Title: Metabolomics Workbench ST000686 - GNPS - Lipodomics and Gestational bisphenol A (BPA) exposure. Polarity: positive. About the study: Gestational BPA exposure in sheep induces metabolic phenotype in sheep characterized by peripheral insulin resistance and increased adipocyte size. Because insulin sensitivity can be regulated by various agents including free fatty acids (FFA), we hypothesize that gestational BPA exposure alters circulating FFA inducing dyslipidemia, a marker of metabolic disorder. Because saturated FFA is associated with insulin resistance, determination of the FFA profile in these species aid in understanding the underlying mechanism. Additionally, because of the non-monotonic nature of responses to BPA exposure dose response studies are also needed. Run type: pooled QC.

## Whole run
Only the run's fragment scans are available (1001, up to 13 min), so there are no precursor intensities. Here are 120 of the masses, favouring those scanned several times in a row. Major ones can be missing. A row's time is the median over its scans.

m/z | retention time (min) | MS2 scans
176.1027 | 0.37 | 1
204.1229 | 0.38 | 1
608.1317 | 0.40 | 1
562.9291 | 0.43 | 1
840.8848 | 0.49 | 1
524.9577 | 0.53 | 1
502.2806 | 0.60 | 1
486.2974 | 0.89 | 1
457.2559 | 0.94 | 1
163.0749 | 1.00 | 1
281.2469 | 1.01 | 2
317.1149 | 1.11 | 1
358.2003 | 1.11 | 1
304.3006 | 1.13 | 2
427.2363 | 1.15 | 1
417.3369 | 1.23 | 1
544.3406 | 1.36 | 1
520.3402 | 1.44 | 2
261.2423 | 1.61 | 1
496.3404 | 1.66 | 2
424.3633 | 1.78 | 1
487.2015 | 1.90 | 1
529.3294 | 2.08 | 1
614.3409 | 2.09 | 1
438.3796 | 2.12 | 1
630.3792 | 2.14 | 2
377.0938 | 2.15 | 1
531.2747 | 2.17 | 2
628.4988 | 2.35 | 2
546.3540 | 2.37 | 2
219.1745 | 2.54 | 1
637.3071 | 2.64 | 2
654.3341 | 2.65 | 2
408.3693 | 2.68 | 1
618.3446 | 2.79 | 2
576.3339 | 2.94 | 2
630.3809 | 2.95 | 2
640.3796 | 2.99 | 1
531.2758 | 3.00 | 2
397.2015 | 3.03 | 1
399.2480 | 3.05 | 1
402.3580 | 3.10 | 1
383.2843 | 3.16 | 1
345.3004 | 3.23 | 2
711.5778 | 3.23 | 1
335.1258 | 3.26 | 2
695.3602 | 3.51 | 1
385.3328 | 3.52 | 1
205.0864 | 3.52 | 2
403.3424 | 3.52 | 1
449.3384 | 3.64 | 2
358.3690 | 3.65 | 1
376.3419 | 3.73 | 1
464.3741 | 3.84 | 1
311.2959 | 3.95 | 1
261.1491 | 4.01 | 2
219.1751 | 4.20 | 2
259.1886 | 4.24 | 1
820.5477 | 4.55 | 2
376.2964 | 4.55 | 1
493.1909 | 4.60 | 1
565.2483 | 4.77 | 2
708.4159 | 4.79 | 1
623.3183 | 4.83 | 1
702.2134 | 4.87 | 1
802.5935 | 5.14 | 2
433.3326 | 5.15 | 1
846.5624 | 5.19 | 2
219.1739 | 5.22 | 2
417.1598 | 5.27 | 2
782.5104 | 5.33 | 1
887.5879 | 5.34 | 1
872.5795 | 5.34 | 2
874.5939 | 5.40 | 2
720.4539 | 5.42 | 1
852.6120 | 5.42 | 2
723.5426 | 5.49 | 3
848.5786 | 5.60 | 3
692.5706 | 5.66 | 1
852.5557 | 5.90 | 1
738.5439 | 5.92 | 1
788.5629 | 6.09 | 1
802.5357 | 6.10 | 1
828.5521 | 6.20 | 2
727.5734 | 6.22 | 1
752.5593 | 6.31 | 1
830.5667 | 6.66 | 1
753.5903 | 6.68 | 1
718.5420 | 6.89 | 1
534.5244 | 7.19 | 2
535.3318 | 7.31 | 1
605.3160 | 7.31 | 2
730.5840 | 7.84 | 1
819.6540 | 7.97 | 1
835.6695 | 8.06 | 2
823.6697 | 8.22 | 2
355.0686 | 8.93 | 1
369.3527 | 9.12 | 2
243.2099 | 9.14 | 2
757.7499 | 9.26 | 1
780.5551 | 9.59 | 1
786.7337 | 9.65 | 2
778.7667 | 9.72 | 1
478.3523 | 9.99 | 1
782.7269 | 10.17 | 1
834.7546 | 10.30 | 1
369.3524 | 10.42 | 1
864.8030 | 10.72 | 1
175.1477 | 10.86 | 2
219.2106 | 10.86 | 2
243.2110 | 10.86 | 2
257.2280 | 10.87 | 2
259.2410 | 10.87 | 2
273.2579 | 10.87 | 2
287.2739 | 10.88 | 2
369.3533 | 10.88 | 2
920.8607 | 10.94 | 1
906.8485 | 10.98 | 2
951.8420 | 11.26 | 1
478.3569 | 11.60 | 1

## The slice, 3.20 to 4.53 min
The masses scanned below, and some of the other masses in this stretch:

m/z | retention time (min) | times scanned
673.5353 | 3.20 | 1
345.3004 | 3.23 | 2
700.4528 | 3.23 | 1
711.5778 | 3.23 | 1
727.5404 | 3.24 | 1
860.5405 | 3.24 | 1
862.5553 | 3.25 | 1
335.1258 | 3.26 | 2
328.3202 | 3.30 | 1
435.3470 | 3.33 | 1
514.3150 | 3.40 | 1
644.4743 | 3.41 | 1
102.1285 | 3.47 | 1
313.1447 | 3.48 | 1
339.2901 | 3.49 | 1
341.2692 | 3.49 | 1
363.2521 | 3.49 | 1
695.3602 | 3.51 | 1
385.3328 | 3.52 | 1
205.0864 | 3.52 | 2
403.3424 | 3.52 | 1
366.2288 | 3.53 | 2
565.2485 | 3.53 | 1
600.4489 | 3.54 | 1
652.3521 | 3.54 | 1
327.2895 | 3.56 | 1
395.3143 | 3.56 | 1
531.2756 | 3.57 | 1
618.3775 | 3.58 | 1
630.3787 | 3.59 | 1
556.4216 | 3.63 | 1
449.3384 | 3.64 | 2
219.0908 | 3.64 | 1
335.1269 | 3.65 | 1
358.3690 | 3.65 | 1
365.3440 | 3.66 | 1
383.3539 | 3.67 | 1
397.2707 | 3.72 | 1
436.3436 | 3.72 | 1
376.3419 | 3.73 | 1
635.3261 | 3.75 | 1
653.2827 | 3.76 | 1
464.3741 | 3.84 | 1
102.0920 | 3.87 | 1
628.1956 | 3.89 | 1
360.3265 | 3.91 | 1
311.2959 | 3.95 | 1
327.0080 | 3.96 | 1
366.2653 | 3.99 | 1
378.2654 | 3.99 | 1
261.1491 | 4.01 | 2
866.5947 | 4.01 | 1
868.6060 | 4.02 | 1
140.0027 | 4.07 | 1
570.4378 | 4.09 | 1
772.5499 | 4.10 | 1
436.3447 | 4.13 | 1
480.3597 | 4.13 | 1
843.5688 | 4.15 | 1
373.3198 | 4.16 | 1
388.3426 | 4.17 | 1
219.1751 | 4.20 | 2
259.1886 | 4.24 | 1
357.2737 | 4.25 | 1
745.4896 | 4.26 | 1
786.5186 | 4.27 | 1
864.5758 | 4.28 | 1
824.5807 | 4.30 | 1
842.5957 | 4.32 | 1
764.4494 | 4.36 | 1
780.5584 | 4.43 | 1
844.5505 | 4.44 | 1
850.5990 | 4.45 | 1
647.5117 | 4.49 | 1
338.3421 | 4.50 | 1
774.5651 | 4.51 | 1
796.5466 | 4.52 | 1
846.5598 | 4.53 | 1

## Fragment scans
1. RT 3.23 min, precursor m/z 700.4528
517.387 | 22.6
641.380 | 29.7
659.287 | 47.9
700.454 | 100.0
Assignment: Tentative composition C35H68NNaO9P+. Confidence 0.54.
Peak formulas, by exact mass:
  700.454 = C35H68NNaO9P+ (precursor)
  641.380 = C32H59NaO9P+ loss of C3H9N

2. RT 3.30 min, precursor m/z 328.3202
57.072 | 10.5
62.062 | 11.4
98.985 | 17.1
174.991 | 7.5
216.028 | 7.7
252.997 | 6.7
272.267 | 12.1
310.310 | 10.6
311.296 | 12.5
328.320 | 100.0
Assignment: Ion formula C20H42NO2+; adduct and structure open.

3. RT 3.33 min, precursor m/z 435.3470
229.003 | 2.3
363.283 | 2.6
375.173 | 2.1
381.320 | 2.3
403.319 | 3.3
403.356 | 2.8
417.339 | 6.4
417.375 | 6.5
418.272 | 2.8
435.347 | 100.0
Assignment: Tentative composition C27H47O4+.

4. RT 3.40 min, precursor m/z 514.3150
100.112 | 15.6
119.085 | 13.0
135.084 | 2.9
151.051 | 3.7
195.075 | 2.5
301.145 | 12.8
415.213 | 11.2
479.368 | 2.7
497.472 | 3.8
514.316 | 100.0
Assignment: By mass alone: 119.085 C9H11+, 100.112 C6H14N+.

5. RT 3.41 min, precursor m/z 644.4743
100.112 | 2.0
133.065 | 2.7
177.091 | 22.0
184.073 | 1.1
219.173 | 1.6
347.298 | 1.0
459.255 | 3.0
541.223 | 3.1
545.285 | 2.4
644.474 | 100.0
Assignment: Ion formula C35H66NO9+; adduct and structure open. Confidence 0.96.
Peak formulas, by exact mass:
  644.474 = C35H66NO9+ (precursor)
  459.255 = C23H39O9+
  219.173 = C15H23O+
  177.091 = C11H13O2+
  133.065 = C9H9O+

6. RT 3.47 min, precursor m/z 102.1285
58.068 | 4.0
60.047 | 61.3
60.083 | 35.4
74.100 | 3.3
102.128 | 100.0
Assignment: Tentative composition C6H16N+.

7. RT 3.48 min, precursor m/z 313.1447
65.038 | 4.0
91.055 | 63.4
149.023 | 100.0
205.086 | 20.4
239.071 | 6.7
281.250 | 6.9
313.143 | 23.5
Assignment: [M+H]+ of C19H20O4; probably Benzyl butyl phthalate, CCCCOC(=O)c1ccccc1C(=O)OCc1ccccc1 or a near isomer. Confidence 0.90.
Peak formulas, by exact mass:
  313.143 = C19H21O4+ (precursor)
  239.071 = C15H11O3+ loss of C4H10O
  205.086 = C12H13O3+
  149.023 = C8H5O3+
  91.055 = C7H7+
  65.038 = C5H5+

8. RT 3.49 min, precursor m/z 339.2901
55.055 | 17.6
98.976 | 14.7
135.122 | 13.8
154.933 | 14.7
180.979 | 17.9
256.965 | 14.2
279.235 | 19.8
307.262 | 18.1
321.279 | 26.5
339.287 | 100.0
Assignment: Tentative composition C21H39O3+.

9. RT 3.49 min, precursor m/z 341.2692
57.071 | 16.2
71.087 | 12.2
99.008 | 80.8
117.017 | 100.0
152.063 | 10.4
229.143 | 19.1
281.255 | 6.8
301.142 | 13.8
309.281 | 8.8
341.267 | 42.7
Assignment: Likely Bis(2-ethylhexyl), CCCCC(CC)COC(=O)C=CC(=O)OCC(CC)CCCC (C20H36O4, [M+H]+). A better scan would help confirm this. Confidence 0.74.
Candidates for C20H36O4 [M+H]+, with the chance of each:
  0.74 Bis(2-ethylhexyl), CCCCC(CC)COC(=O)C=CC(=O)OCC(CC)CCCC
  0.26 other
Peak formulas, by exact mass:
  341.267 = C20H37O4+ (precursor)
  229.143 = C12H21O4+
  117.017 = C4H5O4+
  99.008 = C4H3O3+

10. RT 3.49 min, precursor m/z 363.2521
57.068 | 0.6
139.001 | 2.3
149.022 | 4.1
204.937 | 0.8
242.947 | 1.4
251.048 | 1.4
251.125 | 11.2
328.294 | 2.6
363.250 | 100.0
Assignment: Elutes with scan 9, and the two masses fit one molecule, C20H36O4, as [M+H]+ there and [M+Na]+ here. Tentatively Bis(2-ethylhexyl), CCCCC(CC)COC(=O)C=CC(=O)OCC(CC)CCCC (C20H36O4, [M+Na]+). Confidence 0.66. Likely class: Fatty Acyls.
Candidates for C20H36O4 [M+Na]+, with the chance of each:
  0.66 Bis(2-ethylhexyl), CCCCC(CC)COC(=O)C=CC(=O)OCC(CC)CCCC
  0.11 2-Butenedioic acid (2Z)-, dioctyl ester, CCCCCCCCOC(=O)C=CC(=O)OCCCCCCCC
  0.08 bis(6-methylheptyl) (Z)-but-2-enedioate, CC(C)CCCCCOC(=O)C=CC(=O)OCCCCCC(C)C
  0.15 other
Peak formulas, by exact mass:
  363.250 = C20H36NaO4+ (precursor)
  251.125 = C12H20NaO4+
  139.001 = C4H4NaO4+

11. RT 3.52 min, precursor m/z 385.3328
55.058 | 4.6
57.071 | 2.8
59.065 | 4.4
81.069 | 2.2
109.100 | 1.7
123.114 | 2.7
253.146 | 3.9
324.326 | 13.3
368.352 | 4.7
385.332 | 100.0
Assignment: Tentative composition C23H45O4+. Another ion of the same compound would help confirm this.

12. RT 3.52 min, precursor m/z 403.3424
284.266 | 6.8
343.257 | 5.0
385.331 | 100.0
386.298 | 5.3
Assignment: C23H47O5+; most likely C23H46O5 as [M+H]+. No structure assigned. Confidence 0.90. Likely class: Fatty Acyls. A better scan would help confirm this.
Candidates for C23H46O5 [M+H]+, with the chance of each:
  0.13 [3-hydroxy-2,2-bis(hydroxymethyl)propyl] octadecanoate, CCCCCCCCCCCCCCCCCC(=O)OCC(CO)(CO)CO
  0.03 CC(CCC(C(=O)OCC(CO)(CO)CO)C(C)CC(C)(C)C)CC(C)(C)C
  0.84 other
Peak formulas, by exact mass:
  385.331 = C23H45O4+ loss of H2O

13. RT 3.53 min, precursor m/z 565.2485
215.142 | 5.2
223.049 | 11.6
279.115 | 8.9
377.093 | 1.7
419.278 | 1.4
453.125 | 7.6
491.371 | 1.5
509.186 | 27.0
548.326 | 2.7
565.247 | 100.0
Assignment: Tentative composition C29H43O7P2+. Confidence 0.58.
Peak formulas, by exact mass:
  565.247 = C29H43O7P2+ (precursor)
  509.186 = C25H35O7P2+ loss of C4H8
  453.125 = C21H27O7P2+
  377.093 = C15H23O7P2+
  223.049 = C4H17O6P2+
  215.142 = C15H19O+

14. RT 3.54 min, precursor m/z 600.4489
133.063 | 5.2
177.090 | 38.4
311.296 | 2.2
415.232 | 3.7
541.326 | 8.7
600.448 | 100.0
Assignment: Ranked ion formulas (unconfirmed): C33H62NO8+, score 0.27.

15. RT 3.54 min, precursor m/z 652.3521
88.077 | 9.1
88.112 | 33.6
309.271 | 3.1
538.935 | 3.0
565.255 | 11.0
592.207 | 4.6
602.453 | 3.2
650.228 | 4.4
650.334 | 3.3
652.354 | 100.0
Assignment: By mass alone: 88.112 C5H14N+, 88.077 C4H10NO+.

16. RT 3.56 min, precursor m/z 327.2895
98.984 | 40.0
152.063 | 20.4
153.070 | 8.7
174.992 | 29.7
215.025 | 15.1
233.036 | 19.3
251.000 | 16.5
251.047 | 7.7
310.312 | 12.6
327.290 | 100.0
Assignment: No confident match or formula.

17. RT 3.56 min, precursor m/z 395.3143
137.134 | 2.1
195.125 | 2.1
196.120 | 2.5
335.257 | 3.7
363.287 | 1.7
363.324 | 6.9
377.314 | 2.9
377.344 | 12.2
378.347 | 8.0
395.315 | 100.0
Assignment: Mass differences fit CH4O to 363.287.

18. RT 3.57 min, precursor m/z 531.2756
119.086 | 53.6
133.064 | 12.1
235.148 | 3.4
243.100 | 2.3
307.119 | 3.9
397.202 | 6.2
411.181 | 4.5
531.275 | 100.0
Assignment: By mass alone: 119.086 C9H11+. Ranked ion formulas (unconfirmed): C33H39O6+, score 0.30.

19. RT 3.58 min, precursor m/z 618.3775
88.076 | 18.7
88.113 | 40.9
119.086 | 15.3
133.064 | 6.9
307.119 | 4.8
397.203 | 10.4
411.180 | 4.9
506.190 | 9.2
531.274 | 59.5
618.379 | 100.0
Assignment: By mass alone: 119.086 C9H11+, 88.113 C5H14N+, 88.076 C4H10NO+.

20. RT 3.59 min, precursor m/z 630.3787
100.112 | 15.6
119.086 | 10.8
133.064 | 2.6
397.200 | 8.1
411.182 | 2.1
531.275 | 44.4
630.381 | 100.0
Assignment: By mass alone: 119.086 C9H11+, 100.112 C6H14N+. Ranked ion formulas (unconfirmed): C32H57NO9P+, score 0.20; C39H52NO6+, score 0.19.

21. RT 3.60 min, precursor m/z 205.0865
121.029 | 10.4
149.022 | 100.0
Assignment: [M+H-H2O]+ of C12H14O4; probably Monobutyl phthalate, CCCCOC(=O)c1ccccc1C(=O)O or a near isomer. Confidence 0.84. Likely class: Benzene and substituted derivatives.
Candidates for C12H14O4 [M+H-H2O]+, with the chance of each:
  0.40 Monobutyl phthalate, CCCCOC(=O)c1ccccc1C(=O)O
  0.60 other
Peak formulas, by exact mass:
  149.022 = C8H5O3+ loss of C4H8
  121.029 = C7H5O2+ loss of C5H8O

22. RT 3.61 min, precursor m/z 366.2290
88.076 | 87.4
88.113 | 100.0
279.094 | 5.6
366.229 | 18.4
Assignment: Ranked ion formulas (unconfirmed): C20H32NO5+, score 0.69. Under C20H32NO5+: fragments: 88.113 C5H14N+, 88.076 C4H10NO+.

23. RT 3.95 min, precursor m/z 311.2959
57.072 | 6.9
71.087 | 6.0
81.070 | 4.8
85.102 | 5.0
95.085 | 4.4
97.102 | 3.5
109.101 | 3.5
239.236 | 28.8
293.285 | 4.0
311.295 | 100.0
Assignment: Ion formula C20H39O2+; adduct and structure open. Confidence 0.99.
Peak formulas, by exact mass:
  311.295 = C20H39O2+ (precursor)
  293.285 = C20H37O+ loss of H2O
  239.236 = C16H31O+ loss of C4H8O
  109.101 = C8H13+
  95.085 = C7H11+
  81.070 = C6H9+
  71.087 = C5H11+

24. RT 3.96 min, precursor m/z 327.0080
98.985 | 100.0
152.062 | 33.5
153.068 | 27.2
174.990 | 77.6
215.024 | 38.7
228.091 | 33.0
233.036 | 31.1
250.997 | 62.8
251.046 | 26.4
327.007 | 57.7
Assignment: Tentative composition C9H19Cl3O4P+. The call may need more than this one scan.

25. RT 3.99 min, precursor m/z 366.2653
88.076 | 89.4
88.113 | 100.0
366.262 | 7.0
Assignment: Tentative composition C21H36NO4+. Confidence 0.85.
Peak formulas, by exact mass:
  366.262 = C21H36NO4+ (precursor)
  88.113 = C5H14N+
  88.076 = C4H10NO+

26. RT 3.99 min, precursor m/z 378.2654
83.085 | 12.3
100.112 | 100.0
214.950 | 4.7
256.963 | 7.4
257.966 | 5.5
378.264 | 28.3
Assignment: C22H36NO4+; most likely C22H35NO4 as [M+H]+. No structure assigned. Confidence 0.94. Likely class: Benzene and substituted derivatives.
Peak formulas, by exact mass:
  378.264 = C22H36NO4+ (precursor)
  100.112 = C6H14N+
  83.085 = C6H11+

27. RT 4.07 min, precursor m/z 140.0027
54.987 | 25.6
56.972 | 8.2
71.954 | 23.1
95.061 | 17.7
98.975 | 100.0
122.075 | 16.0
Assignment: Reads as inorganic or metal-containing ion. Confidence 0.80.

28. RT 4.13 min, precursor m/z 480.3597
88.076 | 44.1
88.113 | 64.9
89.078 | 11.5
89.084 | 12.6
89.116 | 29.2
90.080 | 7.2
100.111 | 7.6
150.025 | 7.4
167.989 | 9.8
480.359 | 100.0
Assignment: By mass alone: 100.111 C6H14N+, 88.113 C5H14N+, 88.076 C4H10NO+.

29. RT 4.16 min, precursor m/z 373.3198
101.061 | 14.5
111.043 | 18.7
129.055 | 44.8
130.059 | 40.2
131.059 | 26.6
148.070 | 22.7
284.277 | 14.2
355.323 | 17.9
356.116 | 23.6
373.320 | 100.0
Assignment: By mass alone: 101.061 C5H9O2+.

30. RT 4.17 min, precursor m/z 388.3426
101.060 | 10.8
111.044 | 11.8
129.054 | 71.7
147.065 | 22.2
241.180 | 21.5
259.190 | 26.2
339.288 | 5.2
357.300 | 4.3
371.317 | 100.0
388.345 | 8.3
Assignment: Ion formula C22H46NO4+; adduct and structure open. Confidence 1.00. Likely class: Fatty Acyls.
Peak formulas, by exact mass:
  388.345 = C22H46NO4+ (precursor)
  371.317 = C22H43O4+ loss of NH3
  357.300 = C21H41O4+ loss of CH5N
  339.288 = C21H39O3+
  259.190 = C14H27O4+
  147.065 = C6H11O4+
  129.054 = C6H9O3+
  111.044 = C6H7O2+
  101.060 = C5H9O2+

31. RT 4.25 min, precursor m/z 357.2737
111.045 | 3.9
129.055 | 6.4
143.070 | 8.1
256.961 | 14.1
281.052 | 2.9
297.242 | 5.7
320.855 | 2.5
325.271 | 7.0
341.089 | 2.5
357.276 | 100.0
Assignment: By mass alone: 111.045 C6H7O2+.

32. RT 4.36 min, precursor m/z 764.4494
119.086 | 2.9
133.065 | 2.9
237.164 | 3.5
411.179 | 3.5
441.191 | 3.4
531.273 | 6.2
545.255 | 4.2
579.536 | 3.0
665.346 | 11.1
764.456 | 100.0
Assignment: By mass alone: 119.086 C9H11+.

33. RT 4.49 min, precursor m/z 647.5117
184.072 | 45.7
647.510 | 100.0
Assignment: Fragments are those of a sphingomyelin. Mass fits SM 30:1;O2, C35H71N2O6P, as [M+H]+.
Peak formulas, by exact mass:
  647.510 = C35H72N2O6P+ (precursor)
  184.072 = C5H15NO4P+

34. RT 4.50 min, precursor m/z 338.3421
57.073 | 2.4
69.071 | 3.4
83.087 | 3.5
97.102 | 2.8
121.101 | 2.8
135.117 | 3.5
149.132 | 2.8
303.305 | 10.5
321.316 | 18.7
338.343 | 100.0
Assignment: FA 22:1 amide, C22H43NO, [M+H]+ (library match). The chain is known only by its carbons and double bonds. Belongs to fatty acid amide.
Peak formulas, by exact mass:
  338.343 = C22H44NO+ (precursor)
  321.316 = C22H41O+ loss of NH3
  303.305 = C22H39+ loss of H2O + NH3
  149.132 = C11H17+
  135.117 = C10H15+
  121.101 = C9H13+
  97.102 = C7H13+
  83.087 = C6H11+

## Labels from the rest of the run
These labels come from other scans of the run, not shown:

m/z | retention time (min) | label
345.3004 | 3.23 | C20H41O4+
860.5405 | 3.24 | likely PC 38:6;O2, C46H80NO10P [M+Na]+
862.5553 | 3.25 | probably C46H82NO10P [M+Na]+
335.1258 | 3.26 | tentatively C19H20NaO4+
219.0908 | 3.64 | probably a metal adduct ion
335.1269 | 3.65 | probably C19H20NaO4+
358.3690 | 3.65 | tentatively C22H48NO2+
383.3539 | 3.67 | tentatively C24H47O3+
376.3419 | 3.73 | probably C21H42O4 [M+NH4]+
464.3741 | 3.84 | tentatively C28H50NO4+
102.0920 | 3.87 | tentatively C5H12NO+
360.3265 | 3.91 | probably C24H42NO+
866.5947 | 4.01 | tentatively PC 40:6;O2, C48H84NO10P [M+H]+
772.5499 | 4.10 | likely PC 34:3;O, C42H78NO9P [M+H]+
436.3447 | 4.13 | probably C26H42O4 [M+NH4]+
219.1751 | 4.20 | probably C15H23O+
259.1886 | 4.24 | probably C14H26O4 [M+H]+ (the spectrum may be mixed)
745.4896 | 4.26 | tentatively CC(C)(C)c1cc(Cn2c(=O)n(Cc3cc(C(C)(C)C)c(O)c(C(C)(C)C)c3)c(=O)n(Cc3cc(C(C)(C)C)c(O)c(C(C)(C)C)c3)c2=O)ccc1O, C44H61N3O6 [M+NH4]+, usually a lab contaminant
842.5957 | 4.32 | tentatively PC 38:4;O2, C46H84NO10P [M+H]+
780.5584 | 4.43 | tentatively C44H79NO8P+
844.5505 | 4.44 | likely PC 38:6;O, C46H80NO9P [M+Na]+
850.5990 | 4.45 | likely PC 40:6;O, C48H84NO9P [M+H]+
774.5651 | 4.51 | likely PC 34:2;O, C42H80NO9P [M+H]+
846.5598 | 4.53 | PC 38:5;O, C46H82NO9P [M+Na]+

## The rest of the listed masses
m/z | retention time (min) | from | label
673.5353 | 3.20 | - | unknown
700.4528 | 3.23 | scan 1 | tentatively C35H68NNaO9P+
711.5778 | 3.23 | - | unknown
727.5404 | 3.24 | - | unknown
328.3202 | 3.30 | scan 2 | probably C20H42NO2+
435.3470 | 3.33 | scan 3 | tentatively C27H47O4+
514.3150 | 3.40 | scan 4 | unknown
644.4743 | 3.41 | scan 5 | C35H66NO9+
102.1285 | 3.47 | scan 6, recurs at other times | tentatively C6H16N+ (perhaps background, or a peak's tail)
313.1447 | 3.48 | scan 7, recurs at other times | likely Benzyl butyl phthalate or an isomer, C19H20O4 [M+H]+, usually a lab contaminant (perhaps background, or a peak's tail)
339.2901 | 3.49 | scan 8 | tentatively C21H39O3+
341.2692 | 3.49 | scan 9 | likely Bis(2-ethylhexyl), C20H36O4 [M+H]+, usually a lab contaminant
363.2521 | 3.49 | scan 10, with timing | probably [M+Na]+ of the molecule that gives 341.2692 (likely Bis(2-ethylhexyl)), usually a lab contaminant
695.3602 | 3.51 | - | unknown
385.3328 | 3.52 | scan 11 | tentatively C23H45O4+
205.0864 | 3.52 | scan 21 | likely Monobutyl phthalate or an isomer, C12H14O4 [M+H-H2O]+, usually a lab contaminant
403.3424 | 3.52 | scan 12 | probably C23H46O5 [M+H]+
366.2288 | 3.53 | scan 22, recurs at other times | unknown (perhaps background, or a peak's tail)
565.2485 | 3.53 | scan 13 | tentatively C29H43O7P2+
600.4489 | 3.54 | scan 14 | unknown
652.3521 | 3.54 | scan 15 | unknown
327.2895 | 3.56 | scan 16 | unknown
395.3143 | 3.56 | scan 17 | unknown
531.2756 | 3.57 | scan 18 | unknown
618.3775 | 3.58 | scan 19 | unknown
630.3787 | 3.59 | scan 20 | unknown
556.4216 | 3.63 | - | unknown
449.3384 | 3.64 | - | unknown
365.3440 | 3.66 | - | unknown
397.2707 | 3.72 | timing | probably [M+K]+ of the molecule that gives 376.3419 (C21H42O4)
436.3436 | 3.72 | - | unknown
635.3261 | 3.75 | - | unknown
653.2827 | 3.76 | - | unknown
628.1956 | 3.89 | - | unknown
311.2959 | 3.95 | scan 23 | C20H39O2+
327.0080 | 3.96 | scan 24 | tentatively C9H19Cl3O4P+
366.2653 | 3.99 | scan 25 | tentatively C21H36NO4+
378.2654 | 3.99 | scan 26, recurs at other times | probably C22H35NO4 [M+H]+ (perhaps background, or a peak's tail)
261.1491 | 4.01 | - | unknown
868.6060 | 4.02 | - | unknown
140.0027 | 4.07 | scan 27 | probably an inorganic or metal-containing ion
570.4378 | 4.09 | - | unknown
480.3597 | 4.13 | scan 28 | unknown
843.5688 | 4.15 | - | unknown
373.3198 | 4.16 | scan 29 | unknown
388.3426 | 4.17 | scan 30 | C22H46NO4+
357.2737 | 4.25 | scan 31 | unknown
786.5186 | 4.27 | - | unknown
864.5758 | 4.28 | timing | probably [M+Na]+ of the molecule that gives 842.5957 (tentatively PC 38:4;O2)
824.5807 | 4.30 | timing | probably [M+H-H2O]+ of the molecule that gives 842.5957 (tentatively PC 38:4;O2)
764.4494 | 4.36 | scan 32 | unknown
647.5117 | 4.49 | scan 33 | SM 30:1;O2, C35H71N2O6P [M+H]+
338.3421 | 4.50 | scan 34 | putatively FA 22:1 amide, C22H43NO [M+H]+, usually a lab contaminant
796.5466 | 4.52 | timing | probably [M+Na]+ of the molecule that gives 774.5651 (likely PC 34:2;O)

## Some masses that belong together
- At 3.49 min, 2 masses probably come from one molecule, likely Bis(2-ethylhexyl) (C20H36O4), usually a lab contaminant: 341.2692 [M+H]+ and 363.2521 [M+Na]+.
- At 3.73 min, 2 masses probably come from one molecule, C21H42O4: 376.3419 [M+NH4]+ and 397.2707 [M+K]+.
- At 4.32 min, 3 masses probably come from one molecule, tentatively PC 38:4;O2 (C46H84NO10P): 842.5957 [M+H]+, 864.5758 [M+Na]+ and 824.5807 [M+H-H2O]+.
- At 4.51 min, 2 masses probably come from one molecule, likely PC 34:2;O (C42H80NO9P): 774.5651 [M+H]+ and 796.5466 [M+Na]+.